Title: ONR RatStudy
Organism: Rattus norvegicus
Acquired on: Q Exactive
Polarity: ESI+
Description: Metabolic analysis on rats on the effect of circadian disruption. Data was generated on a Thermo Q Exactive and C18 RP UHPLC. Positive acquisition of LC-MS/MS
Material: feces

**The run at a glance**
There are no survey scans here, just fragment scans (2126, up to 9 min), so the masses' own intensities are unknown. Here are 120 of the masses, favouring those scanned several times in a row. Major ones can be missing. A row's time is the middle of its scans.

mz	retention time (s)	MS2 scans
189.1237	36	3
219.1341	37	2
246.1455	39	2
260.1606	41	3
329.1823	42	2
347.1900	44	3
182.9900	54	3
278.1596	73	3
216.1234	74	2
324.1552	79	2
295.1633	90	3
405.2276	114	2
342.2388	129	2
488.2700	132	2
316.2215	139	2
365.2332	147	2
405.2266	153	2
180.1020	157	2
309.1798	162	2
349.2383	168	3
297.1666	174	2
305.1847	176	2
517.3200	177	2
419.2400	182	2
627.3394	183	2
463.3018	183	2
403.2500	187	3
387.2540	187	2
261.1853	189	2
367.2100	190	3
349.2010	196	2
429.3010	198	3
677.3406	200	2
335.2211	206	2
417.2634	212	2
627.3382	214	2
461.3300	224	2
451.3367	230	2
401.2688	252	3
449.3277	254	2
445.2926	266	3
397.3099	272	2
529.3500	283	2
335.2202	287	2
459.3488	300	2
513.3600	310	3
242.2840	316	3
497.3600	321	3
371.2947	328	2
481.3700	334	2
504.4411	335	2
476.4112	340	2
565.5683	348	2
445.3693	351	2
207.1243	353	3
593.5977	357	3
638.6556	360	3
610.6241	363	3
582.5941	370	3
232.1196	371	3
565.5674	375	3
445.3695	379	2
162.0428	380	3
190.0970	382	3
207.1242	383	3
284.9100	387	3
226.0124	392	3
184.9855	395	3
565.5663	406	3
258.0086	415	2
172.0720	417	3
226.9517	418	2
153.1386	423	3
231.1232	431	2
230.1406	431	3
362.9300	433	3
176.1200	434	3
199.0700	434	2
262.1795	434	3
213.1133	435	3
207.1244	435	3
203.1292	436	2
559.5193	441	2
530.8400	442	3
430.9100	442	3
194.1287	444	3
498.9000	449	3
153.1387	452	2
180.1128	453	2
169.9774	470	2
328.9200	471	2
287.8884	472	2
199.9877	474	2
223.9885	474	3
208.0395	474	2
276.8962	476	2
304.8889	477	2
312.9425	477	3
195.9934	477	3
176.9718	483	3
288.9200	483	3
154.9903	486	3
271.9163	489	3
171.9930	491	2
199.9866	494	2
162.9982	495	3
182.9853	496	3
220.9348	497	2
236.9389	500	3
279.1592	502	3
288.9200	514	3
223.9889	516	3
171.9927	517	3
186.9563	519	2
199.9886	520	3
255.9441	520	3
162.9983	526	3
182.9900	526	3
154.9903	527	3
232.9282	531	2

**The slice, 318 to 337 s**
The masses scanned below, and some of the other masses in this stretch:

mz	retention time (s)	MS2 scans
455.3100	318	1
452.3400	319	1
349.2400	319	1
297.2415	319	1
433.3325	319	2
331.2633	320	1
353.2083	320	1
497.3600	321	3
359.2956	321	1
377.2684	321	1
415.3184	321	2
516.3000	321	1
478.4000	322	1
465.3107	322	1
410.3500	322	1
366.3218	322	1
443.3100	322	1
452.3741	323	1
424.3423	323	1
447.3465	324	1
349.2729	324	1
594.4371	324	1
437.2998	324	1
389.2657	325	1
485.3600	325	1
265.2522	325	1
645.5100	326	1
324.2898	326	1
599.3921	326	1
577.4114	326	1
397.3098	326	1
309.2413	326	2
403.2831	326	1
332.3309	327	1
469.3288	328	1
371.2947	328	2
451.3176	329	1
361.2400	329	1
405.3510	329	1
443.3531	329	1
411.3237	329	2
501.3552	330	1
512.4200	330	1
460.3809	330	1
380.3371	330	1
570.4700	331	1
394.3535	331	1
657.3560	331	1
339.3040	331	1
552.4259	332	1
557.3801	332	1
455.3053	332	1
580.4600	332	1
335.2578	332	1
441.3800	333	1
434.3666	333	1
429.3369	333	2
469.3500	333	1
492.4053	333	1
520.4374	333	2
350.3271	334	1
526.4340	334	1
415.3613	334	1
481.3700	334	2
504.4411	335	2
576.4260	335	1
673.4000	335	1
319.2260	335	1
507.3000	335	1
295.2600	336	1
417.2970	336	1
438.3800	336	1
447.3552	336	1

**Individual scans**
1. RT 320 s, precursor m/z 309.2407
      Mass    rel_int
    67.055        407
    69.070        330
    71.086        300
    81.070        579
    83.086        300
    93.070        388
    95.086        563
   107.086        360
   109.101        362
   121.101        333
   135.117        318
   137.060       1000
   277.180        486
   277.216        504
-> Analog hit: Chaulmoogric Acid | O=C(O)CCCCCCCCCCCCC1C=CCC1 | [M+H]+ | delta +27.9949 | +CO. Formula C19H32O3, [M+H]+. Treat the relationship as a lead only.
Assigned peaks: 67.055 = C5H7+; 69.070 = C5H9+; 71.086 = C5H11+; 81.070 = C6H9+; 83.086 = C6H11+; 93.070 = C7H9+; 95.086 = C7H11+; 107.086 = C8H11+; 109.101 = C8H13+; 121.101 = C9H13+; 135.117 = C10H15+; 137.060 = C8H9O2+

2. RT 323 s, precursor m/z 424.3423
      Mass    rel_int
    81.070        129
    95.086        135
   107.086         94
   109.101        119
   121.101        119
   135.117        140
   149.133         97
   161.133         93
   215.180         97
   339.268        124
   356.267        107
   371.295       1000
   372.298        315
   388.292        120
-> [M+NH4]+ of C25H42O4; probably Methyl Deoxycholate, COC(=O)CCC(C)C1CCC2C3CCC4CC(O)CCC4(C)C3CC(O)C12C or a near isomer.
Assigned peaks: 81.070 = C6H9+; 95.086 = C7H11+; 107.086 = C8H11+; 109.101 = C8H13+; 121.101 = C9H13+; 135.117 = C10H15+; 149.133 = C11H17+; 161.133 = C12H17+; 215.180 = C16H23+; 339.268 = C24H35O+; 371.295 = C25H39O2+ (2 H2O + NH3 lost)
Structure candidates for C25H42O4 [M+NH4]+, most likely first: 0.38 Methyl Deoxycholate, COC(=O)CCC(C)C1CCC2C3CCC4CC(O)CCC4(C)C3CC(O)C12C; 0.08 COC(=O)CCC(C)C1CCC2C3C(O)CC4CC(O)CCC4(C)C3CCC12C; 0.04 COC(=O)CCC(C)C1CCC2C3CC(O)C4CC(O)CCC4(C)C3CCC12C; 0.03 COC(=O)CCC(C)C1CCC2C3CCC4CC(O)CCC4(C)C3C(O)CC12C; 0.47 none of these

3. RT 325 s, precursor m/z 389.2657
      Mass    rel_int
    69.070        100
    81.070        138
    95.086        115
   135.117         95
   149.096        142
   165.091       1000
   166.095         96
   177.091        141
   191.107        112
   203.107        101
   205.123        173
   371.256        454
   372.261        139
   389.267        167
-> C24H37O4+; most likely C24H36O4 as [M+H]+. No structure assigned.
Assigned peaks: 69.070 = C5H9+; 81.070 = C6H9+; 95.086 = C7H11+; 135.117 = C10H15+; 149.096 = C10H13O+; 165.091 = C10H13O2+; 177.091 = C11H13O2+; 191.107 = C12H15O2+; 203.107 = C13H15O2+; 205.123 = C13H17O2+; 371.256 = C24H35O3+ (H2O lost); 389.267 = precursor
Structure candidates for C24H36O4 [M+H]+, most likely first: 0.15 CC(=CCCC(C)CCCC1(C)CCc2c(C)c(O)c(C)c(C)c2O1)C(=O)O (in silico); 0.85 none of these

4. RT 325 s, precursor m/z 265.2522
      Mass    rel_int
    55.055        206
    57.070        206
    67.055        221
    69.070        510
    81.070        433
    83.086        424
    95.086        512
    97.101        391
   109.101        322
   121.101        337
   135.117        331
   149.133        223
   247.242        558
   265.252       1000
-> Ion formula C18H33O+; adduct and structure open.
Assigned peaks: 55.055 = C4H7+; 57.070 = C4H9+; 67.055 = C5H7+; 69.070 = C5H9+; 81.070 = C6H9+; 83.086 = C6H11+; 95.086 = C7H11+; 97.101 = C7H13+; 109.101 = C8H13+; 121.101 = C9H13+; 135.117 = C10H15+; 149.133 = C11H17+; 247.242 = C18H31+ (H2O lost); 265.252 = precursor

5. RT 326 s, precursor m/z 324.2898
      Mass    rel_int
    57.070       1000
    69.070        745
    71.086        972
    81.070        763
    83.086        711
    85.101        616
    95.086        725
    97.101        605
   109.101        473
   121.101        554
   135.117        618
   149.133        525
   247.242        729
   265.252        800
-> Level 3: related to FA 18:1 amide, with +C2H2O (+42.0106 Da). Ion C20H38NO2+, neutral C20H37NO2. Probably an acetyl group added; the site is not known. Treat the relationship as a lead only.
Assigned peaks: 57.070 = C4H9+; 69.070 = C5H9+; 71.086 = C5H11+; 81.070 = C6H9+; 83.086 = C6H11+; 85.101 = C6H13+; 95.086 = C7H11+; 97.101 = C7H13+; 109.101 = C8H13+; 121.101 = C9H13+; 135.117 = C10H15+; 149.133 = C11H17+; 247.242 = C18H31+ (C2H7NO2 lost); 265.252 = C18H33O+ (C2H5NO lost)

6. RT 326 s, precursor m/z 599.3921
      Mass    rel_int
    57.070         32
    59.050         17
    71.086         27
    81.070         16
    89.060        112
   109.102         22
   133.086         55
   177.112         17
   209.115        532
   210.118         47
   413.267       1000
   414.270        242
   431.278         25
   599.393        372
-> C34H56NaO7+; most likely C34H56O7 as [M+Na]+. No structure assigned. Class: Steroids and steroid derivatives.
Assigned peaks: 209.115 = C10H18NaO3+; 599.393 = precursor

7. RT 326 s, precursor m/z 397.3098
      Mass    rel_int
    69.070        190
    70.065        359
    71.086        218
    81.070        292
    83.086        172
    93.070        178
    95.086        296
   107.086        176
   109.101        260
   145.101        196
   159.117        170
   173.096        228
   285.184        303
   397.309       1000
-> Low-mass fragments fit 159.117 C12H15+, 145.101 C11H13+, 109.101 C8H13+, 107.086 C8H11+, 95.086 C7H11+, 93.070 C7H9+, 83.086 C6H11+, 81.070 C6H9+, 71.086 C5H11+, 70.065 C4H8N+, 69.070 C5H9+.

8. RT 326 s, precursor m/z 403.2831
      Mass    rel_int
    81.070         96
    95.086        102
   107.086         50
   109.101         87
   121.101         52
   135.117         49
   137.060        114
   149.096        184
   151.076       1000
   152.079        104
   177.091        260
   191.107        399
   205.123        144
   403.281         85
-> Ion formula C25H39O4+; adduct and structure open. Class: Prenol lipids.
Assigned peaks: 81.070 = C6H9+; 95.086 = C7H11+; 107.086 = C8H11+; 109.101 = C8H13+; 121.101 = C9H13+; 135.117 = C10H15+; 137.060 = C8H9O2+; 149.096 = C10H13O+; 151.076 = C9H11O2+; 177.091 = C11H13O2+; 191.107 = C12H15O2+; 205.123 = C13H17O2+; 403.281 = precursor

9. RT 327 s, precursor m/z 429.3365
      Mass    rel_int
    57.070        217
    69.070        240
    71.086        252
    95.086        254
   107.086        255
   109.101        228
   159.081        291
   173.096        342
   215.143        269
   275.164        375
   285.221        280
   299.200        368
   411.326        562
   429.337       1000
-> Ion formula C28H45O3+; adduct and structure open.
Assigned peaks: 57.070 = C4H9+; 69.070 = C5H9+; 71.086 = C5H11+; 95.086 = C7H11+; 107.086 = C8H11+; 109.101 = C8H13+; 159.081 = C11H11O+; 173.096 = C12H13O+; 215.143 = C15H19O+; 275.164 = C17H23O3+; 285.221 = C20H29O+; 299.200 = C20H27O2+; 411.326 = C28H43O2+ (H2O lost); 429.337 = precursor

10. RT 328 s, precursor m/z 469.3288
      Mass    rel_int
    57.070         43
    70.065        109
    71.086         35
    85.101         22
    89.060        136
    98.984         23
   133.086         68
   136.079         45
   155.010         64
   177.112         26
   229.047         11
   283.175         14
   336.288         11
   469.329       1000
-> Low-mass fragments fit 89.060 C4H9O2+, 85.101 C6H13+, 71.086 C5H11+, 70.065 C4H8N+, 57.070 C4H9+.

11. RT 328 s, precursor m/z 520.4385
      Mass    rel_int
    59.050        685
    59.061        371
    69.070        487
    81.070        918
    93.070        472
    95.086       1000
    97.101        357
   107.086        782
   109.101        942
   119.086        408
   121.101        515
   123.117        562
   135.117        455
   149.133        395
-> Tentative composition C32H58NO4+. A better scan would help confirm this.
Assigned peaks: 59.050 = C3H7O+; 69.070 = C5H9+; 81.070 = C6H9+; 93.070 = C7H9+; 95.086 = C7H11+; 97.101 = C7H13+; 107.086 = C8H11+; 109.101 = C8H13+; 119.086 = C9H11+; 121.101 = C9H13+; 123.117 = C9H15+; 135.117 = C10H15+; 149.133 = C11H17+

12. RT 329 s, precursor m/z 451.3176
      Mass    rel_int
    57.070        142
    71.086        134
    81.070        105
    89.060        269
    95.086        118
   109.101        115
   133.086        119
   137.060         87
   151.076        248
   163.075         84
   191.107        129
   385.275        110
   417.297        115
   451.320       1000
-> Low-mass fragments fit 109.101 C8H13+, 95.086 C7H11+, 89.060 C4H9O2+, 81.070 C6H9+, 71.086 C5H11+, 57.070 C4H9+.

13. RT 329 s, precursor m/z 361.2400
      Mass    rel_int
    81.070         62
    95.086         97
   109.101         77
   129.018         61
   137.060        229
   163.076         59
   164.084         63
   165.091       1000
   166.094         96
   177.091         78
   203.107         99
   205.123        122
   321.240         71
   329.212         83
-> C22H33O4+; most likely C22H32O4 as [M+H]+. No structure assigned.
Assigned peaks: 81.070 = C6H9+; 95.086 = C7H11+; 109.101 = C8H13+; 129.018 = C5H5O4+; 137.060 = C8H9O2+; 163.076 = C10H11O2+; 165.091 = C10H13O2+; 177.091 = C11H13O2+; 203.107 = C13H15O2+; 205.123 = C13H17O2+; 329.212 = C21H29O3+ (CH4O lost)
Structure candidates for C22H32O4 [M+H]+, most likely first: 0.19 COC(=O)CCC(C)=CCCC1(C)CCc2c(C)c(O)c(C)c(C)c2O1 (in silico); 0.81 none of these

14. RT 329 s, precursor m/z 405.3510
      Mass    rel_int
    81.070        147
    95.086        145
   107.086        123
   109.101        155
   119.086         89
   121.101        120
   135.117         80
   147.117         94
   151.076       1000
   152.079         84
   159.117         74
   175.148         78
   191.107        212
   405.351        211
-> Ion formula C30H45+; adduct and structure open. A better scan would help confirm this. Some main peaks are unassigned, so the spectrum may be mixed.

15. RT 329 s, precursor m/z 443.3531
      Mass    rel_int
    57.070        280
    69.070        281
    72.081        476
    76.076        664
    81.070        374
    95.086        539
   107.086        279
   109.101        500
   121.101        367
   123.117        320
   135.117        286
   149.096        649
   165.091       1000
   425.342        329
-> Ion formula C29H47O3+; adduct and structure open.
Assigned peaks: 57.070 = C4H9+; 69.070 = C5H9+; 81.070 = C6H9+; 95.086 = C7H11+; 107.086 = C8H11+; 109.101 = C8H13+; 121.101 = C9H13+; 123.117 = C9H15+; 135.117 = C10H15+; 149.096 = C10H13O+; 165.091 = C10H13O2+; 425.342 = C29H45O2+ (H2O lost)

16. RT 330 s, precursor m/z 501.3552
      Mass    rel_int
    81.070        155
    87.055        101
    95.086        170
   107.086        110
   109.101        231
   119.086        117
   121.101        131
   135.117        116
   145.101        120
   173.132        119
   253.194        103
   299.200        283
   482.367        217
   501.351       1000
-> Low-mass fragments fit 173.132 C13H17+, 145.101 C11H13+, 135.117 C10H15+, 121.101 C9H13+, 119.086 C9H11+, 109.101 C8H13+, 107.086 C8H11+, 95.086 C7H11+, 87.055 C3H7N2O+, 81.070 C6H9+.

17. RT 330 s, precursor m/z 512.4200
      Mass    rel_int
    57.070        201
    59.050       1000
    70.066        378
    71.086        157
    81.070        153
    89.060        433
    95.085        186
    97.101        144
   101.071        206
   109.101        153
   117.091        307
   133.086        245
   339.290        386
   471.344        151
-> Low-mass fragments fit 109.101 C8H13+, 101.071 C4H9N2O+, 97.101 C7H13+, 95.085 C7H11+, 89.060 C4H9O2+, 81.070 C6H9+, 71.086 C5H11+, 70.066 C4H8N+, 59.050 C3H7O+, 57.070 C4H9+.

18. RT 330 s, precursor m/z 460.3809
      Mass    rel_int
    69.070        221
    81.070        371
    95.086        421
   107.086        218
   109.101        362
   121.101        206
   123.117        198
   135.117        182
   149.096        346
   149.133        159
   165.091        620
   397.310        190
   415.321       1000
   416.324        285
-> Tentative composition C29H50NO3+.
Assigned peaks: 69.070 = C5H9+; 81.070 = C6H9+; 95.086 = C7H11+; 107.086 = C8H11+; 109.101 = C8H13+; 121.101 = C9H13+; 123.117 = C9H15+; 135.117 = C10H15+; 149.096 = C10H13O+; 149.133 = C11H17+; 165.091 = C10H13O2+; 397.310 = C27H41O2+; 415.321 = C27H43O3+ (C2H7N lost)

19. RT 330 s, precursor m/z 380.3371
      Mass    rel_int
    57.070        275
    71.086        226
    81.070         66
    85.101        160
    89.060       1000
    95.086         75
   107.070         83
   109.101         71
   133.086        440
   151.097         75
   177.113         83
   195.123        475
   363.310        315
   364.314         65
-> [M+NH4]+ of C20H42O5; probably 3,6,9,12-Tetraoxatetracosan-1-ol, CCCCCCCCCCCCOCCOCCOCCOCCO or a near isomer. Class: Organooxygen compounds.
Assigned peaks: 57.070 = C4H9+; 71.086 = C5H11+; 81.070 = C6H9+; 85.101 = C6H13+; 95.086 = C7H11+; 107.070 = C4H11O3+; 109.101 = C8H13+; 151.097 = C6H15O4+; 195.123 = C8H19O5+; 363.310 = C20H43O5+ (NH3 lost)

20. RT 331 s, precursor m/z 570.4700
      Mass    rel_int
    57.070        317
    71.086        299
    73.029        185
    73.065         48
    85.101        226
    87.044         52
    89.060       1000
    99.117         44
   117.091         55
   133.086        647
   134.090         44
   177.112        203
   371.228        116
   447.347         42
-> Tentative composition C33H64NO6+. This spectrum alone may not be enough to confirm it.
Assigned peaks: 57.070 = C4H9+; 71.086 = C5H11+; 73.029 = C3H5O2+; 73.065 = C4H9O+; 85.101 = C6H13+; 87.044 = C4H7O2+; 99.117 = C7H15+; 117.091 = C6H13O2+

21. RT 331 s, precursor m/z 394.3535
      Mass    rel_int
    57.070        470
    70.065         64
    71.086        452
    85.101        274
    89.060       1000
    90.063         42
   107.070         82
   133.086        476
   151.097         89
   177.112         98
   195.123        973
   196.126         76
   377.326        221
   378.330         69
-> C21H48NO5+; most likely C21H44O5 as [M+NH4]+. No structure assigned. Class: Organooxygen compounds.
Assigned peaks: 57.070 = C4H9+; 71.086 = C5H11+; 85.101 = C6H13+; 107.070 = C4H11O3+; 151.097 = C6H15O4+; 195.123 = C8H19O5+; 377.326 = C21H45O5+ (NH3 lost)

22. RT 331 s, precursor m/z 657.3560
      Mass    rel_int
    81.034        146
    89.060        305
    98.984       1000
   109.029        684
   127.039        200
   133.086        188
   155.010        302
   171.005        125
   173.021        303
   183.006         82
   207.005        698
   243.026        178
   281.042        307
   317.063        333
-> Low-mass fragments fit 89.060 C4H9O2+. Ranked ion formulas (unconfirmed): C37H54O8P+ 0.29.

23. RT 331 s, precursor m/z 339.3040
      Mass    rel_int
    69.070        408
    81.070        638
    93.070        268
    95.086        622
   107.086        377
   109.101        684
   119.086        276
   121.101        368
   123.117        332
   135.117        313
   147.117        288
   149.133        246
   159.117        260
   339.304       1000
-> Tentative composition C25H39+.
Assigned peaks: 69.070 = C5H9+; 81.070 = C6H9+; 93.070 = C7H9+; 95.086 = C7H11+; 107.086 = C8H11+; 109.101 = C8H13+; 119.086 = C9H11+; 121.101 = C9H13+; 123.117 = C9H15+; 135.117 = C10H15+; 147.117 = C11H15+; 149.133 = C11H17+; 159.117 = C12H15+; 339.304 = precursor
Structure candidates for C25H42O2 [M+H-2H2O]+, most likely first: 0.11 CC(=CCCC(C)C1CCC2(C)CC3(O)C(C)CCC3C(C)=CCC12)CO; 0.04 CC(=CCCC(C)C1(O)CCC(C)=CCC=C(C)CCC=C(C)CC1)CO; 0.85 none of these

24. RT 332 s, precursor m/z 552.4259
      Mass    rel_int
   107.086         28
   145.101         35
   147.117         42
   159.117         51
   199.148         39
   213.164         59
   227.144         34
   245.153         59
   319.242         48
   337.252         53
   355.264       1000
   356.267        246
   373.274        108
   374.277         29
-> Ion formula C32H58NO6+; adduct and structure open. Some main peaks are unassigned, so the spectrum may be mixed.

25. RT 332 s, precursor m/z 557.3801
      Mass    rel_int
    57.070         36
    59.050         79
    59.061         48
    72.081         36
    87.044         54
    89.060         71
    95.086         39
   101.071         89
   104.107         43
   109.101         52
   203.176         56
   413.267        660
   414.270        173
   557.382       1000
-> Tentatively CCCCCCCC(=O)OC1CCC2(C)C(C1)CC(O)C1C2CC(O)C2(C)C(C(C)CCC(=O)O)CCC12 or a related isomer (C32H54O6, [M+Na]+).
Assigned peaks: 57.070 = C4H9+; 59.050 = C3H7O+; 87.044 = C4H7O2+; 95.086 = C7H11+; 109.101 = C8H13+; 413.267 = C24H38NaO4+; 557.382 = precursor
Structure candidates for C32H54O6 [M+Na]+, most likely first: 0.42 CCCCCCCC(=O)OC1CCC2(C)C(C1)CC(O)C1C2CC(O)C2(C)C(C(C)CCC(=O)O)CCC12; 0.05 CCCCCCOC(=O)CCCC(C)(C)c1cc(O)c(C(C)(C)CCCC(=O)OCCCCCC)cc1O; 0.53 none of these

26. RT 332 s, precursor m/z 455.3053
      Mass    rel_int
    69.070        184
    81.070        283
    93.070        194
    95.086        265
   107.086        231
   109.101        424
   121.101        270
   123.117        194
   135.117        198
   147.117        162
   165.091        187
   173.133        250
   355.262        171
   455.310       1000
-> Low-mass fragments fit 173.133 C13H17+, 147.117 C11H15+, 135.117 C10H15+, 123.117 C9H15+, 121.101 C9H13+, 109.101 C8H13+, 107.086 C8H11+, 95.086 C7H11+, 93.070 C7H9+, 81.070 C6H9+, 69.070 C5H9+.

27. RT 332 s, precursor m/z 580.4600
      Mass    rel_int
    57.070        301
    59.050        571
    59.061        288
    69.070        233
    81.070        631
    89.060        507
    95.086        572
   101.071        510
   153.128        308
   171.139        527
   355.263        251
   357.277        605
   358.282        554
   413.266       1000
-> Tentative composition C34H62NO6+.
Assigned peaks: 57.070 = C4H9+; 59.050 = C3H7O+; 69.070 = C5H9+; 81.070 = C6H9+; 95.086 = C7H11+; 153.128 = C10H17O+; 171.139 = C10H19O2+
Structure candidates for C34H58O6 [M+NH4]+, most likely first: 0.04 CCCCCCCCCC(=O)OC1CCC2(C)C(C1)CC(O)C1C2CC(O)C2(C)C(C(C)CCC(=O)O)CCC12; 0.04 CCC(C)C(=O)OC1CCC2(C)C(C1)CC(O)C1C2CCC2(C)C(C(C)CCC(=O)OC(C)(C)COC)CCC12; 0.03 CCOC(C)OC(=O)CCC(C)C1CCC2C3C(O)CC4CC(OC(=O)C(C)(C)CC)CCC4(C)C3CCC12C; 0.03 CC(CCC(=O)O)C1CCC2C3C(O)CC4CC(OC(=O)CCCCCCCCCO)CCC4(C)C3CCC12C (in silico); 0.86 none of these

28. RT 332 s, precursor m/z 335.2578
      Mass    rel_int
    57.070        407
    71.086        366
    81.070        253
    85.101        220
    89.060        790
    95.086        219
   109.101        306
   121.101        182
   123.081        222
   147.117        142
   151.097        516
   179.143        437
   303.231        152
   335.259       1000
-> Ion formula C21H35O3+; adduct and structure open.
Assigned peaks: 57.070 = C4H9+; 71.086 = C5H11+; 81.070 = C6H9+; 85.101 = C6H13+; 95.086 = C7H11+; 109.101 = C8H13+; 121.101 = C9H13+; 123.081 = C8H11O+; 147.117 = C11H15+; 179.143 = C12H19O+; 303.231 = C20H31O2+ (CH4O lost); 335.259 = precursor
Structure candidates, most likely first: 0.30 methyl 9-(3,4-dimethyl-5-pentylfuran-2-yl)non-8-enoate, CCCCCc1oc(C=CCCCCCCC(=O)OC)c(C)c1C as [M+H]+; 0.04 CCCCCc1oc(C(O)CCCCCCCC(=O)OC)c(C)c1C as [M+H-H2O]+; 0.66 none of these

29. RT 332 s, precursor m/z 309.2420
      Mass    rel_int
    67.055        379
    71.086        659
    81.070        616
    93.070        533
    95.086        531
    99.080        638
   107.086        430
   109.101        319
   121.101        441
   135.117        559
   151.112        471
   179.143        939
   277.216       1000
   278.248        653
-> A weak lead: FA 18:3;O methyl ester, C19H32O3, [M+H]+.
Assigned peaks: 67.055 = C5H7+; 71.086 = C5H11+; 81.070 = C6H9+; 93.070 = C7H9+; 95.086 = C7H11+; 99.080 = C6H11O+; 107.086 = C8H11+; 109.101 = C8H13+; 121.101 = C9H13+; 135.117 = C10H15+; 151.112 = C10H15O+; 179.143 = C12H19O+; 277.216 = C18H29O2+ (CH4O lost)

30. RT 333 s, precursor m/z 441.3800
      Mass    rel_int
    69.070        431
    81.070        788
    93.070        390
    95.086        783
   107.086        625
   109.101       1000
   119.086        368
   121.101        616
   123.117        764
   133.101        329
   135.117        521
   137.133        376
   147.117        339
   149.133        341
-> Low-mass fragments fit 149.133 C11H17+, 147.117 C11H15+, 137.133 C10H17+, 135.117 C10H15+, 133.101 C10H13+, 123.117 C9H15+, 121.101 C9H13+, 119.086 C9H11+, 109.101 C8H13+, 107.086 C8H11+, 95.086 C7H11+, 93.070 C7H9+, 81.070 C6H9+, 69.070 C5H9+. Ranked ion formulas (unconfirmed): C24H49N4O3+ 0.22.

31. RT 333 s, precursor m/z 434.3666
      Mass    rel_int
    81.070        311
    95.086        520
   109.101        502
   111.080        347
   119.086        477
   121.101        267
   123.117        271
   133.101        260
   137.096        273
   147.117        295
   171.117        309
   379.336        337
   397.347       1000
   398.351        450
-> Low-mass fragments fit 171.117 C13H15+, 147.117 C11H15+, 133.101 C10H13+, 123.117 C9H15+, 121.101 C9H13+, 119.086 C9H11+, 109.101 C8H13+, 95.086 C7H11+, 81.070 C6H9+.

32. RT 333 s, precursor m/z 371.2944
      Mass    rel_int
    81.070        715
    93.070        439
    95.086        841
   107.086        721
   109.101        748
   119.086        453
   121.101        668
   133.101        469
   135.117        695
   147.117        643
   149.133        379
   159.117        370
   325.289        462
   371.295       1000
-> Comes out with scan 2, and together they fit one molecule, C25H42O4, as [M+NH4]+ there and [M+H-2H2O]+ here. So this ion is probably C25H39O2+.
Assigned peaks: 81.070 = C6H9+; 93.070 = C7H9+; 95.086 = C7H11+; 107.086 = C8H11+; 109.101 = C8H13+; 119.086 = C9H11+; 121.101 = C9H13+; 133.101 = C10H13+; 135.117 = C10H15+; 147.117 = C11H15+; 149.133 = C11H17+; 159.117 = C12H15+; 325.289 = C24H37+ (CH2O2 lost); 371.295 = precursor

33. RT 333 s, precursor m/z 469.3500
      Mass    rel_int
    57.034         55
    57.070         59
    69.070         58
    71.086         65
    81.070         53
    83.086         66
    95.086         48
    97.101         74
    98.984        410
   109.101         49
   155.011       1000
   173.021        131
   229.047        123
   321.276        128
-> Low-mass fragments fit 97.101 C7H13+, 83.086 C6H11+, 81.070 C6H9+, 71.086 C5H11+, 69.070 C5H9+, 57.070 C4H9+, 57.034 C3H5O+. Ranked ion formulas (unconfirmed): C25H50NaO6+ 0.14.

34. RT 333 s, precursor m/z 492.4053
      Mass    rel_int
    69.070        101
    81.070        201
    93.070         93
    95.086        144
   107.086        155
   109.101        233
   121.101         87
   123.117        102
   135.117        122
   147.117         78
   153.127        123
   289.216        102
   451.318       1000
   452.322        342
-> C30H54NO4+; most likely C30H50O4 as [M+NH4]+. No structure assigned. Some main peaks are unassigned, so the spectrum may be mixed.

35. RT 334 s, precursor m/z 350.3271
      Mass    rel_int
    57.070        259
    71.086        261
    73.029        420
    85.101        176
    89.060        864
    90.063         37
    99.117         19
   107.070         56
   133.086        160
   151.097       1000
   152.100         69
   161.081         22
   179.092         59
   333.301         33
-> Tentatively 2-[2-(2-tridecoxyethoxy)ethoxy]ethanol, CCCCCCCCCCCCCOCCOCCOCCO or a related isomer (C19H40O4, [M+NH4]+). Class: Organooxygen compounds.
Assigned peaks: 57.070 = C4H9+; 71.086 = C5H11+; 73.029 = C3H5O2+; 85.101 = C6H13+; 107.070 = C4H11O3+; 151.097 = C6H15O4+

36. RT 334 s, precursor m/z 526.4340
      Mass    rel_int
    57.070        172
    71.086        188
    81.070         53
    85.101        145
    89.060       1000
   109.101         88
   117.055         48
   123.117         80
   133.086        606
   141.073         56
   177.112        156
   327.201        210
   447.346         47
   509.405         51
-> Tentatively CCCCCCCCCCCCCOCCOCCOCCOCCOCCOCCOCCO or a related isomer (C27H56O8, [M+NH4]+). Class: Organooxygen compounds.
Assigned peaks: 57.070 = C4H9+; 71.086 = C5H11+; 81.070 = C6H9+; 85.101 = C6H13+; 109.101 = C8H13+; 117.055 = C5H9O3+; 123.117 = C9H15+; 327.201 = C14H31O8+; 509.405 = C27H57O8+ (NH3 lost)

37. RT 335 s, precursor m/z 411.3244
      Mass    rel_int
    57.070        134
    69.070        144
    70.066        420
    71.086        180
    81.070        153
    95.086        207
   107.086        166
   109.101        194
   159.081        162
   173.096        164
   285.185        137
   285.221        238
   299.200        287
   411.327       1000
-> Low-mass fragments fit 109.101 C8H13+, 107.086 C8H11+, 95.086 C7H11+, 81.070 C6H9+, 71.086 C5H11+, 70.066 C4H8N+, 69.070 C5H9+, 57.070 C4H9+.

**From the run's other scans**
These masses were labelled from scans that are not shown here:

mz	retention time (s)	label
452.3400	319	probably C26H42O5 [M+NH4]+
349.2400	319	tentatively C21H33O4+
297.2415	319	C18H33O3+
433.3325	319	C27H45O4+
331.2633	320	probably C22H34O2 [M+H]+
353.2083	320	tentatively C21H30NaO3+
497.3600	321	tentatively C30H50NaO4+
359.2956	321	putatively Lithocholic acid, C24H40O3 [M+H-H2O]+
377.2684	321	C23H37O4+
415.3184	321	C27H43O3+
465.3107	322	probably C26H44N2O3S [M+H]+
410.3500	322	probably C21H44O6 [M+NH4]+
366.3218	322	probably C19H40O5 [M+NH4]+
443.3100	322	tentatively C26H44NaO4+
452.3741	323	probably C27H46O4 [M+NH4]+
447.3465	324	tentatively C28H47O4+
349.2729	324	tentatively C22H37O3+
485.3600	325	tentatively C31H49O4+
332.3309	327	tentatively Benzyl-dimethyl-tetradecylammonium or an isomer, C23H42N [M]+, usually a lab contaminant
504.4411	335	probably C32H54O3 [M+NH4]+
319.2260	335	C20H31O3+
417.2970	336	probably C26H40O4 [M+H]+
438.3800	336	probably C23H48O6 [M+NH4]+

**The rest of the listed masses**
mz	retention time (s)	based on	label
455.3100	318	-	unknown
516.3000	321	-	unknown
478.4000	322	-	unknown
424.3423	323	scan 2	likely Methyl Deoxycholate or an isomer, C25H42O4 [M+NH4]+
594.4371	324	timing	probably [M+NH4]+ of the molecule that gives 599.3921 (C34H56O7)
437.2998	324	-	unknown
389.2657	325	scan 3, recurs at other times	probably C24H36O4 [M+H]+ (perhaps background, or a peak's tail)
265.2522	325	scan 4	C18H33O+
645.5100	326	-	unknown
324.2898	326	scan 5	C20H38NO2+
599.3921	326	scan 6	probably C34H56O7 [M+Na]+
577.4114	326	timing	probably [M+H]+ of the molecule that gives 599.3921 (C34H56O7)
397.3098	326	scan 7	unknown
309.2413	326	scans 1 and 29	tentatively FA 18:3;O methyl ester, C19H32O3 [M+H]+
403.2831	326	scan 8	C25H39O4+
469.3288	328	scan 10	unknown
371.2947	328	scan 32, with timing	probably [M+H-2H2O]+ of the molecule that gives 424.3423 (likely Methyl Deoxycholate or an isomer)
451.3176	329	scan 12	unknown
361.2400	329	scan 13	probably C22H32O4 [M+H]+
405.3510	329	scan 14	probably C30H45+ (the spectrum may be mixed)
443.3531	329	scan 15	C29H47O3+
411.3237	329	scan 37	unknown
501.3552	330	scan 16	unknown
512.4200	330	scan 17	unknown
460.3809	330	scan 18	tentatively C29H50NO3+
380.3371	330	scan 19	likely 3,6,9,12-Tetraoxatetracosan-1-ol or an isomer, C20H42O5 [M+NH4]+, usually a lab contaminant
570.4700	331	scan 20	tentatively C33H64NO6+
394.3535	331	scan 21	probably C21H44O5 [M+NH4]+
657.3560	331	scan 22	unknown
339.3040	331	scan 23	tentatively C25H39+
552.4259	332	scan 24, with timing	probably [M+NH4]+ of the molecule that gives 557.3801 (C32H54O6)
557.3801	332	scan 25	tentatively CCCCCCCC(=O)OC1CCC2(C)C(C1)CC(O)C1C2CC(O)C2(C)C(C(C)CCC(=O)O)CCC12 or an isomer, C32H54O6 [M+Na]+
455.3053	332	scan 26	unknown
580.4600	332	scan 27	tentatively C34H62NO6+
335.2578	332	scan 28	C21H35O3+
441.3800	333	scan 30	unknown
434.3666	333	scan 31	unknown
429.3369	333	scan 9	C28H45O3+
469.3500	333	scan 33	unknown
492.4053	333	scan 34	probably C30H50O4 [M+NH4]+ (the spectrum may be mixed)
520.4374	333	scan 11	tentatively C32H58NO4+
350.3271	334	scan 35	tentatively 2-[2-(2-tridecoxyethoxy)ethoxy]ethanol or an isomer, C19H40O4 [M+NH4]+, usually a lab contaminant
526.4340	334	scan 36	tentatively CCCCCCCCCCCCCOCCOCCOCCOCCOCCOCCOCCO or an isomer, C27H56O8 [M+NH4]+, usually a lab contaminant
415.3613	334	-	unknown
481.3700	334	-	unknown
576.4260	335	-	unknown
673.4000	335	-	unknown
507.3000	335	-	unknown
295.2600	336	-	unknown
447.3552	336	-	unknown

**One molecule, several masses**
- At 323 s, 2 masses probably come from one molecule, likely Methyl Deoxycholate or an isomer (C25H42O4): 424.3423 [M+NH4]+ and 371.2947 [M+H-2H2O]+.
- At 326 s, 3 masses probably come from one molecule, C34H56O7: 599.3921 [M+Na]+, 577.4114 [M+H]+ and 594.4371 [M+NH4]+.
- At 332 s, 2 masses probably come from one molecule, tentatively CCCCCCCC(=O)OC1CCC2(C)C(C1)CC(O)C1C2CC(O)C2(C)C(C(C)CCC(=O)O)CCC12 or an isomer (C32H54O6): 557.3801 [M+Na]+ and 552.4259 [M+NH4]+.